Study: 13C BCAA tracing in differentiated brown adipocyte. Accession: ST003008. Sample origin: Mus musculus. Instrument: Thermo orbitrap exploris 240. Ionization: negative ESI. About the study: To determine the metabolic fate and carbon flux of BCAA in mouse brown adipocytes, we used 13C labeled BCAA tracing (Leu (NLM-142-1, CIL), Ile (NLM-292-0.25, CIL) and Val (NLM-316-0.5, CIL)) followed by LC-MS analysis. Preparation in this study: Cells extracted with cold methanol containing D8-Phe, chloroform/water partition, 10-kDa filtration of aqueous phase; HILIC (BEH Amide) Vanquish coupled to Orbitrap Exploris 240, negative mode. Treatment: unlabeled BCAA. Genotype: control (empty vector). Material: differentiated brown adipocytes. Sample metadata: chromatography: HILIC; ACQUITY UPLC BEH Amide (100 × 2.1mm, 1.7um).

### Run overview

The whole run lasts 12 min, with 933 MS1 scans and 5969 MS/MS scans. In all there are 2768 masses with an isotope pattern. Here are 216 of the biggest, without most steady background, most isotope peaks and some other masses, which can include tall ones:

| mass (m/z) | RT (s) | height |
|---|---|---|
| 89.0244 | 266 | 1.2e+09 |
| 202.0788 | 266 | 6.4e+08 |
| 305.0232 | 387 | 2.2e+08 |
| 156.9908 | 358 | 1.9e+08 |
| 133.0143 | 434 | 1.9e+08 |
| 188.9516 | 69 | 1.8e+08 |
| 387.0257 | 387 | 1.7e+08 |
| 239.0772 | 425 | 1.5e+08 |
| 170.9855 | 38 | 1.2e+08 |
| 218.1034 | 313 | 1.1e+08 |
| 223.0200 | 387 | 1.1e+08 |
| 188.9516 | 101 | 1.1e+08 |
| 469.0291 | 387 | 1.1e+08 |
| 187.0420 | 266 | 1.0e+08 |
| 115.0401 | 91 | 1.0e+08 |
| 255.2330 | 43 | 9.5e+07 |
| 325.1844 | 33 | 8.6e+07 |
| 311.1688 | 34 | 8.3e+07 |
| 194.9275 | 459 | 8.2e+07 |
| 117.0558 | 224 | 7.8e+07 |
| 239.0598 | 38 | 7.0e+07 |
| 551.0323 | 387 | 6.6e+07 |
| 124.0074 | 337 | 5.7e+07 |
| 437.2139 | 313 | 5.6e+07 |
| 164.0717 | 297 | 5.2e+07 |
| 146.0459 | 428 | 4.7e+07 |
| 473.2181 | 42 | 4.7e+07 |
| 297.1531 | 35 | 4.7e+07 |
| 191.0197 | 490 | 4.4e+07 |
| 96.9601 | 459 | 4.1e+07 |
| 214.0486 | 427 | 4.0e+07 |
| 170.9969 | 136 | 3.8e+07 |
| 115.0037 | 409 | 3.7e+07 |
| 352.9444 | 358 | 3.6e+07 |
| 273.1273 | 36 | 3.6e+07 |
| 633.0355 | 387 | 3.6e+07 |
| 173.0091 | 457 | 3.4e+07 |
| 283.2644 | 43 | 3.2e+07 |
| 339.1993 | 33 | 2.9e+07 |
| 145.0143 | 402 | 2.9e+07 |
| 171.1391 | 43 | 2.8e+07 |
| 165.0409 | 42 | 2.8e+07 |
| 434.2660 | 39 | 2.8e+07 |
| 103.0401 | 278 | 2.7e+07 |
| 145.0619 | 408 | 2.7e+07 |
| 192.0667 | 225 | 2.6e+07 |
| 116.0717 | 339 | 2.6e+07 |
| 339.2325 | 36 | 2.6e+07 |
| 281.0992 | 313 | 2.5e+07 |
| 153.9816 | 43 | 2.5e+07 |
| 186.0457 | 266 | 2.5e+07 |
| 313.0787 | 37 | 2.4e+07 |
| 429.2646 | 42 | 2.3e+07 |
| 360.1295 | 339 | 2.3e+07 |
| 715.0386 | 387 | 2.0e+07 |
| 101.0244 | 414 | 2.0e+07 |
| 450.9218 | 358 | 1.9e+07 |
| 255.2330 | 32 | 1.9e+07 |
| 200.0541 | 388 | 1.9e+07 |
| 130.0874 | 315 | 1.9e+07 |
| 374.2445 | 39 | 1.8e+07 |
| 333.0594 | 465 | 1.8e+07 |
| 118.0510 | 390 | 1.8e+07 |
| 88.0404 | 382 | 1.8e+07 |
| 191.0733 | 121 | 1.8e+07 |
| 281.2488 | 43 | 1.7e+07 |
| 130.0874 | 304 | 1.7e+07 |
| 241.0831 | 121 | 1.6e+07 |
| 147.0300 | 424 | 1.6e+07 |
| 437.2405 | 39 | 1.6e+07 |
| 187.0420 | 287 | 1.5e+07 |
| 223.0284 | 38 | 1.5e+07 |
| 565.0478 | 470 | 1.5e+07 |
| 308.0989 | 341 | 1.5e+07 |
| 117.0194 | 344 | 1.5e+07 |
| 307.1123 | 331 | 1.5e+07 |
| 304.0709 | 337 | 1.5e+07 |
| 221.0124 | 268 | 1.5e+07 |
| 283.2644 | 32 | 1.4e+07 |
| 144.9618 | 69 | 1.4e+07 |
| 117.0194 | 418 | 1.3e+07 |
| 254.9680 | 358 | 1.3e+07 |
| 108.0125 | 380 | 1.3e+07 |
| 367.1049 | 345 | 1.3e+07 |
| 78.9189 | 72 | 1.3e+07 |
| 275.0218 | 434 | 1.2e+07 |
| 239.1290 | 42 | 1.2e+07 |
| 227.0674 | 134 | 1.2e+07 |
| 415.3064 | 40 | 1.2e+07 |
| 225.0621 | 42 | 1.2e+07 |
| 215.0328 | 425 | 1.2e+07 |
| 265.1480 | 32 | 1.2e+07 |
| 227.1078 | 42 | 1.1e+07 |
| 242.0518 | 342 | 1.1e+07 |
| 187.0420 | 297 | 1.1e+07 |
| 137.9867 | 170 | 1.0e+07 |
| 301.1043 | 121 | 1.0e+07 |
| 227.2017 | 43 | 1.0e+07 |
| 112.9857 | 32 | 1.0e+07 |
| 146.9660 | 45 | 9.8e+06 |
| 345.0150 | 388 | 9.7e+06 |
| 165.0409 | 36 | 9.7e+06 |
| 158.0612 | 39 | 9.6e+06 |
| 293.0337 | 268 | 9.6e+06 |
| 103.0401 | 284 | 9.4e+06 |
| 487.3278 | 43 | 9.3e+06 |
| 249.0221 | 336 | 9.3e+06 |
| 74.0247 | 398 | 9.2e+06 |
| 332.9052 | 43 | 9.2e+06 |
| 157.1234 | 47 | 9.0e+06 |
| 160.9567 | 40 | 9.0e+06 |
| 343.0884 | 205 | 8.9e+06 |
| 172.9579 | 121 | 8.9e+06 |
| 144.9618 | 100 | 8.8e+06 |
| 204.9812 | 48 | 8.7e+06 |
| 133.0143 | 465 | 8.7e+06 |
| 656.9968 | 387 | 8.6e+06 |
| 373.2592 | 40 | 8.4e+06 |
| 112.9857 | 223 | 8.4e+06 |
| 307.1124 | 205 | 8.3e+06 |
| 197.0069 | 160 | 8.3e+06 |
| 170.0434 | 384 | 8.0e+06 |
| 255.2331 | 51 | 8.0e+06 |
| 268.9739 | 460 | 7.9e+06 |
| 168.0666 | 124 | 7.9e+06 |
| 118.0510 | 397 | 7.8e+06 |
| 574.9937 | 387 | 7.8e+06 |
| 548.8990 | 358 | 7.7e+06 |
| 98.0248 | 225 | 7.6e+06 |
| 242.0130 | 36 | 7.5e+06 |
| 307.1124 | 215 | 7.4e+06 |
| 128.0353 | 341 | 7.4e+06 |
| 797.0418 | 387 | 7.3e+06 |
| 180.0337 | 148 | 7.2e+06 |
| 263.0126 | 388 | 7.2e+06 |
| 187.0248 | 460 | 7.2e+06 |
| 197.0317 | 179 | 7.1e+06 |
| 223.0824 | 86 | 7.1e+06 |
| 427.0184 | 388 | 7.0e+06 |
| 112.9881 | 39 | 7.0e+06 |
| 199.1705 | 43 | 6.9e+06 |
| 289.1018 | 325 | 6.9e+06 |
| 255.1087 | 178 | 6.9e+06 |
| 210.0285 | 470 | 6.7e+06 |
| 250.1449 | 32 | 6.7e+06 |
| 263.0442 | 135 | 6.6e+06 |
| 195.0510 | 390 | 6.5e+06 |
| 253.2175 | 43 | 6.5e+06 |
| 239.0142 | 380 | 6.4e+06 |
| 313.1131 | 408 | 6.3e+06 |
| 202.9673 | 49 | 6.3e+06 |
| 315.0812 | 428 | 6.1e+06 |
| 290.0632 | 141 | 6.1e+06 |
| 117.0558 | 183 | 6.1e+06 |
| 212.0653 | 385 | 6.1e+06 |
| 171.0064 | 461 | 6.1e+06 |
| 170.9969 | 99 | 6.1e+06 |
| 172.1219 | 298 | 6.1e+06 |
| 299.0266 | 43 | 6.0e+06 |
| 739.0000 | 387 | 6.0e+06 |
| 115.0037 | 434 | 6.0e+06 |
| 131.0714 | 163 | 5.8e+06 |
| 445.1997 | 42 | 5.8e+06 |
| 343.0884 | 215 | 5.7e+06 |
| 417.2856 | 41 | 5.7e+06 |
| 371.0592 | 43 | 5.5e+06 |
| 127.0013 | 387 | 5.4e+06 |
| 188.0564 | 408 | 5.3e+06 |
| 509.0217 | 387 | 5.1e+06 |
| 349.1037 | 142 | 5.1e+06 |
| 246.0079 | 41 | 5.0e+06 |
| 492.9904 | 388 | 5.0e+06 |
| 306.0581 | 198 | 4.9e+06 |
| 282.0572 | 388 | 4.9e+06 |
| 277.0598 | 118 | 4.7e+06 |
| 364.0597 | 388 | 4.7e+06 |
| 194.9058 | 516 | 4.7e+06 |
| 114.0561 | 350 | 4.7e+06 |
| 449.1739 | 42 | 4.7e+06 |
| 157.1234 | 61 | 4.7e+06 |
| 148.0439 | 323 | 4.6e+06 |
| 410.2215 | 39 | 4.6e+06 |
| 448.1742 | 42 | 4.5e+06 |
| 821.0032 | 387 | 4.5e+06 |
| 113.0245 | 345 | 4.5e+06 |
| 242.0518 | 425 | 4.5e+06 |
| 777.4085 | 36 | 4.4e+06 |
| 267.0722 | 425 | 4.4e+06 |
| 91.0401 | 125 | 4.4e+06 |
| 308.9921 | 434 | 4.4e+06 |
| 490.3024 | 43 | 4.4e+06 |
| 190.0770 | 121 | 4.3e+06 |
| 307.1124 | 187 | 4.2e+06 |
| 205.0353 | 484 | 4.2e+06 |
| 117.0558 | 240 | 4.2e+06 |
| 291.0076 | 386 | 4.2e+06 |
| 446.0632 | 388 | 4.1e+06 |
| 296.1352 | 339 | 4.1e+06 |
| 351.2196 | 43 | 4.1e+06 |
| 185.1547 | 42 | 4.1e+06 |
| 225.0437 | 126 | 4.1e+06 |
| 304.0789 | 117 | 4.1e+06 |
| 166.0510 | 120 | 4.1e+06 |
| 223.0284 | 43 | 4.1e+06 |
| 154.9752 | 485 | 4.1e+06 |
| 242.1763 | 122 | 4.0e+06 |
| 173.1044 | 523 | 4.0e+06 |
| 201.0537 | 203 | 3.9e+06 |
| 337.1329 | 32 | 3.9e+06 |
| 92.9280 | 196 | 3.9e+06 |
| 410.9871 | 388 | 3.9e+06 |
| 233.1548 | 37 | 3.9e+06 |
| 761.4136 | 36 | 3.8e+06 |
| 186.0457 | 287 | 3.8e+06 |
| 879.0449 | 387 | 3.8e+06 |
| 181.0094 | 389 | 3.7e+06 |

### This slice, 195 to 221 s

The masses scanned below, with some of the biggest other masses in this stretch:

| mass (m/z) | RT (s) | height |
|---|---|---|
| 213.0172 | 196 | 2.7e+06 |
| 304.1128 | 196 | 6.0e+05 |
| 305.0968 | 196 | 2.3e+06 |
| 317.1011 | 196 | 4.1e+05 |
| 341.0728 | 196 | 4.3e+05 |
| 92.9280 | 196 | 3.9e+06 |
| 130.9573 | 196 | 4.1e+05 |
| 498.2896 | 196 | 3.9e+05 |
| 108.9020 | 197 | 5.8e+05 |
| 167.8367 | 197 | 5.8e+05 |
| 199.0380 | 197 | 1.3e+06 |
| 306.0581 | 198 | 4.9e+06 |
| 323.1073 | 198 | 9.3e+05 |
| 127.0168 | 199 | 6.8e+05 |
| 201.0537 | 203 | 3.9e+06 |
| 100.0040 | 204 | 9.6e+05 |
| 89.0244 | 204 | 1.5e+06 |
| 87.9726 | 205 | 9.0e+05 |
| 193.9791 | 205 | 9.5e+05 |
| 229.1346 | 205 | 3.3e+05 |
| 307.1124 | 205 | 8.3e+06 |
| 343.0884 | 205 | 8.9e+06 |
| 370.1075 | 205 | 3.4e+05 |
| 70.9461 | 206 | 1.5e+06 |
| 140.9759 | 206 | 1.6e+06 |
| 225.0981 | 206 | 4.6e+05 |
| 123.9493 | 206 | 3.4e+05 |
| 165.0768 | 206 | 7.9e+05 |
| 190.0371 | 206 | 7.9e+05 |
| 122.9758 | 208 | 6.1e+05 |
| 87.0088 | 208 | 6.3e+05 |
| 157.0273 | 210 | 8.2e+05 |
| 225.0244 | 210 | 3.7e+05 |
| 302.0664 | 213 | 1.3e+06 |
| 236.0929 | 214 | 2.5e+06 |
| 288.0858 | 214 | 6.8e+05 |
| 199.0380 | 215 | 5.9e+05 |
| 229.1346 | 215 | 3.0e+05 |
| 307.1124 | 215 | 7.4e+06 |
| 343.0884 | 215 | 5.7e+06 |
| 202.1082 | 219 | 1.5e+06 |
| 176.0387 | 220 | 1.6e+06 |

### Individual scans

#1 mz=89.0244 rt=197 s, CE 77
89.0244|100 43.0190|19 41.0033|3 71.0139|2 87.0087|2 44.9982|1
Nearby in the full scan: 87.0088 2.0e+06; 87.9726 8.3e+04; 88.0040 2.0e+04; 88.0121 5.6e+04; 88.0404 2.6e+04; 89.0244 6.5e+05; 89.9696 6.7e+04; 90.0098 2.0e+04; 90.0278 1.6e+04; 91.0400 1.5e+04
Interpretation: Neutral formula C3H6O3 ([M-H]-); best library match Lactic acid, SMILES CC(O)C(=O)O. A positional isomer or stereoisomer could give the same spectrum. Belongs to Organic acids and derivatives / Hydroxy acids and derivatives.
Assigned peaks:
  89.0244 C3H5O3- precursor
  71.0139 C3H3O2- (loss of H2O)
  44.9982 CHO2- (loss of C2H4O)
  43.0190 C2H3O- (loss of CH2O2)
  41.0033 C2HO- (loss of CH4O2)

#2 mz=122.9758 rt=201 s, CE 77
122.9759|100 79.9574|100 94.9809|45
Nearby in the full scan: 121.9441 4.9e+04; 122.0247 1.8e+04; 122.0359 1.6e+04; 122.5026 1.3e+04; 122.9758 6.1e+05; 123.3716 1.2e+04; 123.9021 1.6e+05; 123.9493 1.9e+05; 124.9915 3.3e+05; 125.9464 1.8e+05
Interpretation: Ion C2H3O4S-, likely [M-H]- of C2H4O4S; structure open. Likely class: Organic sulfonic acids and derivatives.
Assigned peaks:
  122.9759 C2H3O4S- precursor
  94.9809 CH3O3S- (loss of CO)
Ranked candidates for C2H4O4S [M-H]-:
  Sulfoacetaldehyde, O=CCS(=O)(=O)O (48%)
  oxirane-2-sulfonic acid, O=S(=O)(O)C1CO1 (4%)
  other (48%)

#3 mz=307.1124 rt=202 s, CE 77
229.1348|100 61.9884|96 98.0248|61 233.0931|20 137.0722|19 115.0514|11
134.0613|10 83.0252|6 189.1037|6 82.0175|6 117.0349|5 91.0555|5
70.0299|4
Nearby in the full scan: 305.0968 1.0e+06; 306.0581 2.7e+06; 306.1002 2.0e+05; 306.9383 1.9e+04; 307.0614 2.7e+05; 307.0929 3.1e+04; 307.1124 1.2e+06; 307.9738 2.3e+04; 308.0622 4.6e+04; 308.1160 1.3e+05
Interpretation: Composition C15H19N2O3S-; not identified further. Likely class: Carboxylic acids and derivatives.
Assigned peaks:
  233.0931 C12H13N2O3- (loss of C3H6S)
  229.1348 C14H17N2O- (loss of CH2O2S)
  189.1037 C11H13N2O- (loss of C4H6O2S)
  137.0722 C7H9N2O- (loss of C8H10O2S)
  134.0613 C8H8NO- (loss of C7H11NO2S)
  117.0349 C8H5O- (loss of C7H14N2O2S)
  115.0514 C4H7N2O2- (loss of C11H12OS)
  98.0248 C4H4NO2-
  91.0555 C7H7-
  83.0252 C3H3N2O-
  70.0299 C3H4NO-

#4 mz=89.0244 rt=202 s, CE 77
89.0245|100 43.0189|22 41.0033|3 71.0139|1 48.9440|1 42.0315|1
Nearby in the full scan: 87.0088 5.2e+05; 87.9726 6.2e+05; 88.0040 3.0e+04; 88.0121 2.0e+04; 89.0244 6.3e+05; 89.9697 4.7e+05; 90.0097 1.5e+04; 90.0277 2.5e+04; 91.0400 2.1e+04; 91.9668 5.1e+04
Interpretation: Composition C3H5O3-; not identified further. May be an in-source fragment.
Assigned peaks:
  89.0245 C3H5O3- precursor
  71.0139 C3H3O2- (loss of H2O)
  43.0189 C2H3O- (loss of CH2O2)
  41.0033 C2HO- (loss of CH4O2)

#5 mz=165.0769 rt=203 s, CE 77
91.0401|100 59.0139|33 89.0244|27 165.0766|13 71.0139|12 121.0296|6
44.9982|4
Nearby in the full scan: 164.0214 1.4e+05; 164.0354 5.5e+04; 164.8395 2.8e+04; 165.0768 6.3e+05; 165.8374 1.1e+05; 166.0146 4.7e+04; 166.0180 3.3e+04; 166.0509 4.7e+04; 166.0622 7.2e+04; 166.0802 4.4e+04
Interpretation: Composition C6H13O5-; not identified further.
Assigned peaks:
  165.0766 C6H13O5- precursor
  91.0401 C3H7O3- (loss of C3H6O2)
  89.0244 C3H5O3- (loss of C3H8O2)
  71.0139 C3H3O2-
  59.0139 C2H3O2- (loss of C4H10O3)
  44.9982 CHO2- (loss of C5H12O3)

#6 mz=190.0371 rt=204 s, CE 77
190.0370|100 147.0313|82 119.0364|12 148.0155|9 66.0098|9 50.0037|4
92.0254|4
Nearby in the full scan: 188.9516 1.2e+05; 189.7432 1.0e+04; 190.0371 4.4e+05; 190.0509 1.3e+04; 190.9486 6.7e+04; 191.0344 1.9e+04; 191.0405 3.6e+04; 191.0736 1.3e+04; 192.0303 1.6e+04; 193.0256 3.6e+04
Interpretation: Ion C7H4N5O2-, likely [M-H]- of C7H5N5O2; structure open. Likely class: Pteridines and derivatives.
Assigned peaks:
  190.0370 C7H4N5O2- precursor
  119.0364 C5H3N4- (loss of C2HNO2)
  92.0254 C4H2N3- (loss of C3H2N2O2)
  50.0037 C3N- (loss of C4H4N4O2)
Ranked candidates for C7H5N5O2 [M-H]-:
  2-amino-4-oxo-1H-pteridine-6-carbaldehyde, Nc1nc(=O)c2nc(C=O)cnc2[nH]1 (35%)
  7-amino-8H-pyrazino[2,3-e][1,3]diazepine-5,9-dione, Nc1nc(=O)c2nccnc2c(=O)[nH]1 (9%)
  ADG, NC(=O)C1=C2C(=O)N=C(N)N=C2N=C1 (4%)
  2-amino-7-methylpteridine-4,6-dione, CC1=NC2=NC(N)=NC(=O)C2=NC1=O (4%)
  other (48%)

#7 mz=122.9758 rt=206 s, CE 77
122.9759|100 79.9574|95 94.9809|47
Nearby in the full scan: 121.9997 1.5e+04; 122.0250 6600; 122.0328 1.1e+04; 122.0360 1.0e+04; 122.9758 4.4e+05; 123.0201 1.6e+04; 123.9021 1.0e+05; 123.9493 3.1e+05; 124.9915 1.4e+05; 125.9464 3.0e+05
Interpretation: Ion C2H3O4S-, likely [M-H]- of C2H4O4S; structure open. Likely class: Organic sulfonic acids and derivatives.
Assigned peaks:
  122.9759 C2H3O4S- precursor
  94.9809 CH3O3S- (loss of CO)
Ranked candidates for C2H4O4S [M-H]-:
  Sulfoacetaldehyde, O=CCS(=O)(=O)O (48%)
  oxirane-2-sulfonic acid, O=S(=O)(O)C1CO1 (4%)
  other (48%)

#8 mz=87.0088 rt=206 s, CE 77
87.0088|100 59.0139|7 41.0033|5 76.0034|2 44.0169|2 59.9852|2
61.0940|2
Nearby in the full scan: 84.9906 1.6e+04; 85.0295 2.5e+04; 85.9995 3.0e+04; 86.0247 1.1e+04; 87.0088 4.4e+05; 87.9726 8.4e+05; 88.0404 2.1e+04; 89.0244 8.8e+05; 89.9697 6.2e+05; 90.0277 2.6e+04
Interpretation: Composition C3H3O3-; not identified further.
Assigned peaks:
  87.0088 C3H3O3- precursor
  59.0139 C2H3O2- (loss of CO)
  41.0033 C2HO- (loss of CH2O2)

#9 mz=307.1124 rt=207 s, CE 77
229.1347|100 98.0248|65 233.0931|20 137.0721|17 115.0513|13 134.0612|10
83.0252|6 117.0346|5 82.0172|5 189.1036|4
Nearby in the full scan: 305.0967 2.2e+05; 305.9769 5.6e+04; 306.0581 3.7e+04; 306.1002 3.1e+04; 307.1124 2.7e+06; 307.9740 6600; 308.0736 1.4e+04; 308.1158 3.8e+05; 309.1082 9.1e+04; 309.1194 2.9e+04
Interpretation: Composition C15H19N2O3S-; not identified further. Likely class: Carboxylic acids and derivatives.
Assigned peaks:
  233.0931 C12H13N2O3- (loss of C3H6S)
  229.1347 C14H17N2O- (loss of CH2O2S)
  189.1036 C11H13N2O- (loss of C4H6O2S)
  137.0721 C7H9N2O- (loss of C8H10O2S)
  134.0612 C8H8NO- (loss of C7H11NO2S)
  117.0346 C8H5O- (loss of C7H14N2O2S)
  115.0513 C4H7N2O2- (loss of C11H12OS)
  98.0248 C4H4NO2-
  83.0252 C3H3N2O-

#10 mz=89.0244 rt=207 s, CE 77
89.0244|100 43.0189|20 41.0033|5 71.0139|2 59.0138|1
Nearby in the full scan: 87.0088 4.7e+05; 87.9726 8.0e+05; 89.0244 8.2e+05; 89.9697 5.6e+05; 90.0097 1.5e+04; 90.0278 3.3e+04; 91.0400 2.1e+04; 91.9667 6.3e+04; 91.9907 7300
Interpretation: Composition C3H5O3-; not identified further. May be an in-source fragment.
Assigned peaks:
  89.0244 C3H5O3- precursor
  71.0139 C3H3O2- (loss of H2O)
  59.0138 C2H3O2- (loss of CH2O)
  43.0189 C2H3O- (loss of CH2O2)
  41.0033 C2HO- (loss of CH4O2)

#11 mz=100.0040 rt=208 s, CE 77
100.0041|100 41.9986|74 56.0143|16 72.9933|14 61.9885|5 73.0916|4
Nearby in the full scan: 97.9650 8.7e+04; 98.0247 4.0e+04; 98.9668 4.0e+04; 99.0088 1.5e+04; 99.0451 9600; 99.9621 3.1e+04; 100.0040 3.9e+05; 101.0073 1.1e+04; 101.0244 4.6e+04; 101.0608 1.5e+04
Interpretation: Ion C3H2NO3-, likely [M-H]- of C3H3NO3; structure open.
Assigned peaks:
  100.0041 C3H2NO3- precursor
  72.9933 C2HO3- (loss of HCN)
  56.0143 C2H2NO- (loss of CO2)
  41.9986 CNO- (loss of C2H2O2)
Ranked candidates for C3H3NO3 [M-H]-:
  4-hydroxy-2H-1,2-oxazol-5-one, O=c1o[nH]cc1O (11%)
  2,4-Oxazolidinedione, O=C1COC(=O)N1 (7%)
  1,3-oxazolidine-2,5-dione, O=C1CNC(=O)O1 (5%)
  O=c1cc(O)[nH]o1 (in silico) (4%)
  other (73%)

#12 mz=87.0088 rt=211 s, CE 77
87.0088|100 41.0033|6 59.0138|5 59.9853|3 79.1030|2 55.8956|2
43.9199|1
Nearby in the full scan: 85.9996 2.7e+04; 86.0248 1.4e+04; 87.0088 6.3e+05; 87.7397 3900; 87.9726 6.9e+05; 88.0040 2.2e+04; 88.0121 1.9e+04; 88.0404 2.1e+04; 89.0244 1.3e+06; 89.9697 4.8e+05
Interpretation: Composition C3H3O3-; not identified further.
Assigned peaks:
  87.0088 C3H3O3- precursor
  59.0138 C2H3O2- (loss of CO)
  41.0033 C2HO- (loss of CH2O2)

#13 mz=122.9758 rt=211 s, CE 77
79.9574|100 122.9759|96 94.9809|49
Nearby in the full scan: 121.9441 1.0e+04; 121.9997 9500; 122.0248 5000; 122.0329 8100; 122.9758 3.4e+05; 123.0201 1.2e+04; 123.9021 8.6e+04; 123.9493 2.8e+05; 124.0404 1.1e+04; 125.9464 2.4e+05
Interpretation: Ion C2H3O4S-, likely [M-H]- of C2H4O4S; structure open. Likely class: Organic sulfonic acids and derivatives.
Assigned peaks:
  122.9759 C2H3O4S- precursor
  94.9809 CH3O3S- (loss of CO)
Ranked candidates for C2H4O4S [M-H]-:
  Sulfoacetaldehyde, O=CCS(=O)(=O)O (48%)
  oxirane-2-sulfonic acid, O=S(=O)(O)C1CO1 (4%)
  other (48%)

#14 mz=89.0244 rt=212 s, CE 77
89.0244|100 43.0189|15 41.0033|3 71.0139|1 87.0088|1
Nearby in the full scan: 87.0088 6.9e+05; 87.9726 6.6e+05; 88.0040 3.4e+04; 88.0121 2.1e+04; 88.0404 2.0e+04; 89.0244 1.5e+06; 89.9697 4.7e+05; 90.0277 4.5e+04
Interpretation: Composition C3H5O3-; not identified further. May be an in-source fragment.
Assigned peaks:
  89.0244 C3H5O3- precursor
  71.0139 C3H3O2- (loss of H2O)
  43.0189 C2H3O- (loss of CH2O2)
  41.0033 C2HO- (loss of CH4O2)

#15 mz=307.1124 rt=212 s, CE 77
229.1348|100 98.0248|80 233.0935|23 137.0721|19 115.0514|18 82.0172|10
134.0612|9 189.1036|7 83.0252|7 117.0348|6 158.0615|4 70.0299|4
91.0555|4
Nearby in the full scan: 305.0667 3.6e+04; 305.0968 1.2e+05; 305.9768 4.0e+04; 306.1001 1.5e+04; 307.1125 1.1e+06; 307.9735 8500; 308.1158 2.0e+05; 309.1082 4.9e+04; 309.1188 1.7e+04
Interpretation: Composition C15H19N2O3S-; not identified further. Likely class: Carboxylic acids and derivatives.
Assigned peaks:
  233.0935 C12H13N2O3- (loss of C3H6S)
  229.1348 C14H17N2O- (loss of CH2O2S)
  189.1036 C11H13N2O- (loss of C4H6O2S)
  158.0615 C10H8NO- (loss of C5H11NO2S)
  137.0721 C7H9N2O- (loss of C8H10O2S)
  134.0612 C8H8NO- (loss of C7H11NO2S)
  117.0348 C8H5O- (loss of C7H14N2O2S)
  115.0514 C4H7N2O2- (loss of C11H12OS)
  98.0248 C4H4NO2-
  91.0555 C7H7-
  83.0252 C3H3N2O-
  82.0172 C3H2N2O-•
  70.0299 C3H4NO-

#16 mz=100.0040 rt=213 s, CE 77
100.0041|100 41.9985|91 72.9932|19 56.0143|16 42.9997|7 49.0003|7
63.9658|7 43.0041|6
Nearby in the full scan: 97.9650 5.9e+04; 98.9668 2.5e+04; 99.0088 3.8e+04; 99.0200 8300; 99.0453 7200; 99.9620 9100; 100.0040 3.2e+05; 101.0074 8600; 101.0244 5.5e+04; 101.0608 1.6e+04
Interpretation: Ion C3H2NO3-, likely [M-H]- of C3H3NO3; structure open.
Assigned peaks:
  100.0041 C3H2NO3- precursor
  72.9932 C2HO3- (loss of HCN)
  56.0143 C2H2NO- (loss of CO2)
  41.9985 CNO- (loss of C2H2O2)
Ranked candidates for C3H3NO3 [M-H]-:
  4-hydroxy-2H-1,2-oxazol-5-one, O=c1o[nH]cc1O (11%)
  2,4-Oxazolidinedione, O=C1COC(=O)N1 (7%)
  1,3-oxazolidine-2,5-dione, O=C1CNC(=O)O1 (5%)
  O=c1cc(O)[nH]o1 (in silico) (4%)
  other (73%)

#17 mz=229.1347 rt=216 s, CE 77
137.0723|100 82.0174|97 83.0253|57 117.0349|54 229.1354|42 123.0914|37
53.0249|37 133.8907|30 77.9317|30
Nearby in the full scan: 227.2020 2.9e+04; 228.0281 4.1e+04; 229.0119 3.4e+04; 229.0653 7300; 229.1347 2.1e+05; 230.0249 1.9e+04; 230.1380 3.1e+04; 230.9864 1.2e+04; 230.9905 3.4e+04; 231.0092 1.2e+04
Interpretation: Comes out with scan 15, which has this ion among its fragments, so it may be a piece formed before the scan. Without that clue: Composition C14H17N2O-; not identified further.
Assigned peaks:
  229.1354 C14H17N2O- precursor
  137.0723 C7H9N2O- (loss of C7H8)
  117.0349 C8H5O- (loss of C6H12N2)
  83.0253 C3H3N2O- (loss of C11H14)
  82.0174 C3H2N2O-•

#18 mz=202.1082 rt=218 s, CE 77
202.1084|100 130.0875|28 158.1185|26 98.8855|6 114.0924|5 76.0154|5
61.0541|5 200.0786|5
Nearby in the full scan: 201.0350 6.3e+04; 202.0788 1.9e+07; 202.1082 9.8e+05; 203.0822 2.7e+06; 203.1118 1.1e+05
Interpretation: Ion C9H16NO4-, likely [M-H]- of C9H17NO4; structure open. Likely class: Carboxylic acids and derivatives.
Assigned peaks:
  202.1084 C9H16NO4- precursor
  158.1185 C8H16NO2- (loss of CO2)
  130.0875 C6H12NO2- (loss of C3H4O2)
  114.0924 C6H12NO- (loss of C3H4O3)

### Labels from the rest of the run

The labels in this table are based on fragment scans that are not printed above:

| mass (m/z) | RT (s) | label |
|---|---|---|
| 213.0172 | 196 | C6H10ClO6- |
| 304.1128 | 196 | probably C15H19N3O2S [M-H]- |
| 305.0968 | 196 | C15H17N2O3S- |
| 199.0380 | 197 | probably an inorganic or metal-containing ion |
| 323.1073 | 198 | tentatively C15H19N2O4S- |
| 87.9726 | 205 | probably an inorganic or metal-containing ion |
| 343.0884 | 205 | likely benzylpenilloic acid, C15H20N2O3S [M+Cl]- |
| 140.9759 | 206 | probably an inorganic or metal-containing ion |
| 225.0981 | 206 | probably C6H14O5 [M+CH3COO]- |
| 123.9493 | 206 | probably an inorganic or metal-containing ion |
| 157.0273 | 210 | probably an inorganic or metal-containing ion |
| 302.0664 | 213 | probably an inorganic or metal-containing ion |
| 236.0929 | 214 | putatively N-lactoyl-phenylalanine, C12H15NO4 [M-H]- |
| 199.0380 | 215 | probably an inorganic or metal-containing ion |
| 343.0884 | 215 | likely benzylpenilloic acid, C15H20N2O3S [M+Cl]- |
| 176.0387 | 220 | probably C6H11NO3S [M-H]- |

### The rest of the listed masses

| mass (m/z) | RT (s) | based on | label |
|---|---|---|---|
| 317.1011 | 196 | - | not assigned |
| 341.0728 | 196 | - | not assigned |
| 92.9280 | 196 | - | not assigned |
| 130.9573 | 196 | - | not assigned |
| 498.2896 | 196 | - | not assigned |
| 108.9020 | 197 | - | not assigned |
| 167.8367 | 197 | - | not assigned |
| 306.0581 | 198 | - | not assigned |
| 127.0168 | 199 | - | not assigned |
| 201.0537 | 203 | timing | probably [M+Cl]- of the molecule that gives 225.0981 (C6H14O5) |
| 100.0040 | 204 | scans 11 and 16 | probably C3H3NO3 [M-H]- |
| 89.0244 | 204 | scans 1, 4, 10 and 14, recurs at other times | putatively Lactic acid, C3H6O3 [M-H]- (perhaps background, or a peak's tail) |
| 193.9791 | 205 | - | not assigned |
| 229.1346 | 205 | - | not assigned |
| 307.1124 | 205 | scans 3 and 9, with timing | probably [M-H]- of the molecule that gives 343.0884 (likely benzylpenilloic acid) |
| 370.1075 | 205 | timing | probably [M+NO3]- of the molecule that gives 343.0884 (likely benzylpenilloic acid) |
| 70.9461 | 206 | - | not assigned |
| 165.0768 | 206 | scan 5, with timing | probably [M-H]- of the molecule that gives 225.0981 (C6H14O5) |
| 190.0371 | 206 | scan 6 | probably C7H5N5O2 [M-H]- |
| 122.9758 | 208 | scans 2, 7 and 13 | probably C2H4O4S [M-H]- |
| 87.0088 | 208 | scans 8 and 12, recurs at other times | C3H3O3- (perhaps background, or a peak's tail) |
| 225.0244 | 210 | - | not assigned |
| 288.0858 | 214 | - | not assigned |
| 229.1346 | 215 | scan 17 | C14H17N2O- |
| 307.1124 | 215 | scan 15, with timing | probably [M-H]- of the molecule that gives 343.0884 (likely benzylpenilloic acid) |
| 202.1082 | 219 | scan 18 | probably C9H17NO4 [M-H]- |

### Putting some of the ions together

- At 205 s, 3 masses probably come from one molecule, likely benzylpenilloic acid (C15H20N2O3S): 343.0884 [M+Cl]-, 307.1124 [M-H]- and 370.1075 [M+NO3]-.
- At 206 s, 3 masses probably come from one molecule, C6H14O5: 225.0981 [M+CH3COO]-, 165.0768 [M-H]- and 201.0537 [M+Cl]-.
- At 215 s, 2 masses probably come from one molecule, likely benzylpenilloic acid (C15H20N2O3S): 343.0884 [M+Cl]- and 307.1124 [M-H]-.